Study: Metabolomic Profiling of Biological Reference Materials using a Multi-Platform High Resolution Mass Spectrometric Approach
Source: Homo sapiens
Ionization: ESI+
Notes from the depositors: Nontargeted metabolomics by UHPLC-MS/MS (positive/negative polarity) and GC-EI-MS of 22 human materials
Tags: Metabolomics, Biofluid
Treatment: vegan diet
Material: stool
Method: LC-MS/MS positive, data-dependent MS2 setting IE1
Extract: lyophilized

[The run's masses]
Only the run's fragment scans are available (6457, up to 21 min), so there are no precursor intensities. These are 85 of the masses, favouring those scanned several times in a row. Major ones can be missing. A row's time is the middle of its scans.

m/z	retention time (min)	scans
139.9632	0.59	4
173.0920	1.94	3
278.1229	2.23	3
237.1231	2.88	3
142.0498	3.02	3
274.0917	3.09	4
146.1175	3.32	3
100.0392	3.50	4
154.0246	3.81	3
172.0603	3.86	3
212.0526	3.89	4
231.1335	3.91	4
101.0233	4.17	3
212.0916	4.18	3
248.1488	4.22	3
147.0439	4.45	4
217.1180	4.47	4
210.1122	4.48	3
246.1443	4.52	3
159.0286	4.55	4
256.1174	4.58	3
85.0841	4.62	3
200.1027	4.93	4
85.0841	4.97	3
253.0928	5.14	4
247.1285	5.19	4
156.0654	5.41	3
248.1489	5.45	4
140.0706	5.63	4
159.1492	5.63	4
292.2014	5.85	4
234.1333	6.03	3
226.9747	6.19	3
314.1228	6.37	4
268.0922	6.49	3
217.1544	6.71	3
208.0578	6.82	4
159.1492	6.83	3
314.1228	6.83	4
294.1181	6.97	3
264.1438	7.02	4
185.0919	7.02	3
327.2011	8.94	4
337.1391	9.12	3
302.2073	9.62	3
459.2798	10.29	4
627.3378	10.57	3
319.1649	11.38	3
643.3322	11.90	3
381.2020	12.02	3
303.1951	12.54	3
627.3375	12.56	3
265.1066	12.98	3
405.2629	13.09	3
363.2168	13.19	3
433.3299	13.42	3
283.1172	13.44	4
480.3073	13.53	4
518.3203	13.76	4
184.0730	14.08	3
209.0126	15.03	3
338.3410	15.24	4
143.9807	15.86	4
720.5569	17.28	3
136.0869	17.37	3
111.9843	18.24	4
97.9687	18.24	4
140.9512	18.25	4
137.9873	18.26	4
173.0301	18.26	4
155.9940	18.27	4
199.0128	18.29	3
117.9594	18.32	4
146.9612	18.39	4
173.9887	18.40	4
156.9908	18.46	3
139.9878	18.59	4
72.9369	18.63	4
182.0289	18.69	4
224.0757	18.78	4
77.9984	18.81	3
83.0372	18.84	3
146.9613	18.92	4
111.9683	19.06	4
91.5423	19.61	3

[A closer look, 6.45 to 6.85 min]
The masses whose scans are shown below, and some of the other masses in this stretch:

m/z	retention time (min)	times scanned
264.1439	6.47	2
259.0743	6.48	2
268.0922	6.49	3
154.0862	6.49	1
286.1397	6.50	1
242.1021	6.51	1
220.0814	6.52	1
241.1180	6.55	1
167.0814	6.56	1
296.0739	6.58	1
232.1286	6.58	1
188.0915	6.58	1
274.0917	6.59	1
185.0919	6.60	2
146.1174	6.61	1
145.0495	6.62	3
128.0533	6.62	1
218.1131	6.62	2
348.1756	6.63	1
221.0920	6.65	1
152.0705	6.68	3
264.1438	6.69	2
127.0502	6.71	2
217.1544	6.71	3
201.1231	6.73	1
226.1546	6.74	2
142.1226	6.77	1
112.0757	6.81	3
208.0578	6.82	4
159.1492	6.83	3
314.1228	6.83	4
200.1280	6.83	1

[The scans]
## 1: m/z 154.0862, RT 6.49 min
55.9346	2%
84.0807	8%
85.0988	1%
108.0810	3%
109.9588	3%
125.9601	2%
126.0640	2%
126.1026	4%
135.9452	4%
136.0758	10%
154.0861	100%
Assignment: C8H12NO2+; most likely C8H11NO2 as [M+H]+. No structure assigned.
Structure candidates for C8H11NO2 [M+H]+, most likely first: 4-Deoxypyridoxine, Cc1ncc(CO)c(C)c1O: 0.35 | 8a-hydroxy-5,6,7,8-tetrahydroindolizin-3-one, O=C1C=CC2(O)CCCCN12: 0.04 | none of these: 0.61

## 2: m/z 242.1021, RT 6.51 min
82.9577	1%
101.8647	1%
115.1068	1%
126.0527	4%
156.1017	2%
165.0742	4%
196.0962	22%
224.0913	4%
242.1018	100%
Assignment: Neutral losses: H2O to 224.0913, CH2O2 to 196.0962. Tentative composition C11H16NO5+.

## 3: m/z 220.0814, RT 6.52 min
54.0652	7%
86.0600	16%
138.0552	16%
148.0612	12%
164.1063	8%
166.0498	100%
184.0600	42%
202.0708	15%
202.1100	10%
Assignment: Neutral losses: H2O to 202.0708, 2 H2O to 184.0600, 3 H2O to 166.0498. Tentatively CC(=O)NC1C(=O)OC(CO)C(O)C1O (C8H13NO6, [M+H]+).
Structure candidates for C8H13NO6 [M+H]+, most likely first: CC(=O)NC1C(=O)OC(CO)C(O)C1O: 0.59 | none of these: 0.41

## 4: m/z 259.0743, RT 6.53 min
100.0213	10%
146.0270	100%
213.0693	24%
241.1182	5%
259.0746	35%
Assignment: Tentative composition C10H15N2O4S+.

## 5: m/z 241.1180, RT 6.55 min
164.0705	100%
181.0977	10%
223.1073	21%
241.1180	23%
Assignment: The ion is C11H17N2O4+.

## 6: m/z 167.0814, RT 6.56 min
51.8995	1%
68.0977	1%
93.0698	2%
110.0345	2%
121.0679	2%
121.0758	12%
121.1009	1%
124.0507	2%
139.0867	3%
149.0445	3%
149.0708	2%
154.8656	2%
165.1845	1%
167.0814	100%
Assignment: C8H11N2O2+; most likely C8H10N2O2 as [M+H]+. No structure assigned.
Structure candidates for C8H10N2O2 [M+H]+, most likely first: O=Cc1cnc2n1CCC(O)C2: 0.16 | 4,5,6,7-tetrahydro-3H-benzimidazole-5-carboxylic acid, O=C(O)C1CCc2nc[nH]c2C1: 0.07 | 1-(5-methyl-1H-imidazol-2-yl)cyclopropane-1-carboxylic acid, Cc1cnc(C2(C(=O)O)CC2)[nH]1: 0.05 | none of these: 0.72

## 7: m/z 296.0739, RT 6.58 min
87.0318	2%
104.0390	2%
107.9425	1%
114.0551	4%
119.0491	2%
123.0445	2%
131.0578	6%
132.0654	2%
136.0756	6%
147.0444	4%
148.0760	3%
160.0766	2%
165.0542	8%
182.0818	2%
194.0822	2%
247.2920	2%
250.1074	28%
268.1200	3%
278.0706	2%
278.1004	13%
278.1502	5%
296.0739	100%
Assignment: Tentative composition C11H15NNaO7+. Another ion of the same compound would help confirm this.

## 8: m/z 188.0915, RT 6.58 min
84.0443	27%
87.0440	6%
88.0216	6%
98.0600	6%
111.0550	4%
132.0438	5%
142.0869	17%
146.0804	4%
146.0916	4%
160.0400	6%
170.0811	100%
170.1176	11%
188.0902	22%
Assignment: Neutral losses: H2O to 170.0811, CH2O2 to 142.0869. C8H14NO4+; most likely C8H13NO4 as [M+H]+. No structure assigned. Likely class: Carboxylic acids and derivatives.
Structure candidates for C8H13NO4 [M+H]+, most likely first: 4-amino-5-oxo-5-prop-2-enoxypentanoic acid, C=CCOC(=O)C(N)CCC(=O)O: 0.09 | 2-(prop-2-enylamino)pentanedioic acid, C=CCNC(CCC(=O)O)C(=O)O: 0.05 | none of these: 0.86

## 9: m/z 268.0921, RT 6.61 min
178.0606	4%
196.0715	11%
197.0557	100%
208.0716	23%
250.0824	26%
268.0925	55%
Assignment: Tentative composition C11H14N3O5+.

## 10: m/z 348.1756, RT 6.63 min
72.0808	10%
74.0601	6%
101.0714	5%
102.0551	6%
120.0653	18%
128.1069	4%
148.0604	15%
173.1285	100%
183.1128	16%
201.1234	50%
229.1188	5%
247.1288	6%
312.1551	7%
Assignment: C14H26N3O7+; most likely C14H25N3O7 as [M+H]+. No structure assigned.
Structure candidates for C14H25N3O7 [M+H]+, most likely first: Thr-Val-Glu, CC(C)C(NC(=O)C(N)C(C)O)C(=O)NC(CCC(=O)O)C(=O)O: 0.53 | none of these: 0.47

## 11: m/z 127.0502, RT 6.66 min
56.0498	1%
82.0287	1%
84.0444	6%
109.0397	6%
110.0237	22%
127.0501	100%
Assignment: [M+H]+ of Thymine (C5H6N2O2); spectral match. Cc1cnc(O)nc1O. (Organoheterocyclic compounds / Diazines)

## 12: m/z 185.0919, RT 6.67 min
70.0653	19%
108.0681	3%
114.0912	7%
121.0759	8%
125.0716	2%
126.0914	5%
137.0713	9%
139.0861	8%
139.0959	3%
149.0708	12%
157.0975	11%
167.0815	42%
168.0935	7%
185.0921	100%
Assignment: C8H13N2O3+; most likely C8H12N2O3 as [M+H]+. No structure assigned.
Structure candidates for C8H12N2O3 [M+H]+, most likely first: O=C1NC(CO)C(=O)N2CCCC12: 0.32 | 3-[3-(hydroxymethyl)pyrazin-2-yl]propane-1,2-diol, OCc1nccnc1CC(O)CO: 0.03 | none of these: 0.65

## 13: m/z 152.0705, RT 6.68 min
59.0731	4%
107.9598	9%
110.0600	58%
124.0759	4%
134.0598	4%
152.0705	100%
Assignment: The ion is C8H10NO2+.

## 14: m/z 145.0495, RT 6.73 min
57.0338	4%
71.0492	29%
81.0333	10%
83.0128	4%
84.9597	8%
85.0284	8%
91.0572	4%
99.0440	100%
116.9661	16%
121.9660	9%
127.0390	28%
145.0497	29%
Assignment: The ion is C6H9O4+.

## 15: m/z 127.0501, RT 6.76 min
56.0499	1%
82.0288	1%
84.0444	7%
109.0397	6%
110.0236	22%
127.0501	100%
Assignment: Putatively Thymine (C5H6N2O2, [M+H]+): Cc1cnc(O)nc1O

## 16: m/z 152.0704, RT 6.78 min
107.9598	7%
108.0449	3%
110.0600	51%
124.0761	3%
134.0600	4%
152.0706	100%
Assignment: The ion is C8H10NO2+.

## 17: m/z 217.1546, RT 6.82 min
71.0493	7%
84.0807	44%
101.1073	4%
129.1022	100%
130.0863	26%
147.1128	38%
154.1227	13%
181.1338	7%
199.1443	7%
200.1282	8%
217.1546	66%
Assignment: Putatively Lys-C4:0 (C10H20N2O3, [M+H]+): CCCC(=O)NC(CCCCN)C(=O)O The isomer C4:0 N-Acyl Lysine (CCCC(=O)NCCCCC(N)C(=O)O) fits about as well.

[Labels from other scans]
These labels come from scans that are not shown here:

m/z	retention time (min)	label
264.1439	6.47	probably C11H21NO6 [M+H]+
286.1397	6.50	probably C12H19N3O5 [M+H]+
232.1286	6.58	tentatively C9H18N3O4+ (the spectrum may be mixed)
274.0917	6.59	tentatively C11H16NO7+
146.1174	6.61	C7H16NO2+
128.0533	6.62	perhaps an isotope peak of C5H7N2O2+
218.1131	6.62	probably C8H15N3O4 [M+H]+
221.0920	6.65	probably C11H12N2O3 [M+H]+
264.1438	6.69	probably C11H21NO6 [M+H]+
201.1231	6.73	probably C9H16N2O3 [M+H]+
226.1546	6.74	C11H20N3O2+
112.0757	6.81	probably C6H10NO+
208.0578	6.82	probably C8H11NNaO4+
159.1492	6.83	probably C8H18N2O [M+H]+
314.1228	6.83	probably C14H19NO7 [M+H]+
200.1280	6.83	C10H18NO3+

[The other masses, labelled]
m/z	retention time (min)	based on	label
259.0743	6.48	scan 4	tentatively C10H15N2O4S+
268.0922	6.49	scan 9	tentatively C11H14N3O5+
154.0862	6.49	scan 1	probably C8H11NO2 [M+H]+
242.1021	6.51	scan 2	tentatively C11H16NO5+
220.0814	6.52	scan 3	tentatively CC(=O)NC1C(=O)OC(CO)C(O)C1O, C8H13NO6 [M+H]+
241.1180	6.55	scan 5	C11H17N2O4+
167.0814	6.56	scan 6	probably C8H10N2O2 [M+H]+
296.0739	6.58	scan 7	tentatively C11H15NNaO7+
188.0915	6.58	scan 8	probably C8H13NO4 [M+H]+
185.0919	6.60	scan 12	probably C8H12N2O3 [M+H]+
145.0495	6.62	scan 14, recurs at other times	C6H9O4+ (perhaps background, or a peak's tail)
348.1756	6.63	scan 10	probably C14H25N3O7 [M+H]+
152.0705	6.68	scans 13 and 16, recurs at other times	C8H10NO2+ (perhaps background, or a peak's tail)
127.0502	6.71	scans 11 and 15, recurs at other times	putatively Thymine, C5H6N2O2 [M+H]+ (perhaps background, or a peak's tail)
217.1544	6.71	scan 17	putatively Lys-C4:0 or an isomer, C10H20N2O3 [M+H]+
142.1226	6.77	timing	probably [M+H-NH3]+ of the molecule that gives 159.1492 (C8H18N2O)

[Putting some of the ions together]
- At 6.83 min, 2 masses probably come from one molecule, C8H18N2O: 159.1492 [M+H]+ and 142.1226 [M+H-NH3]+.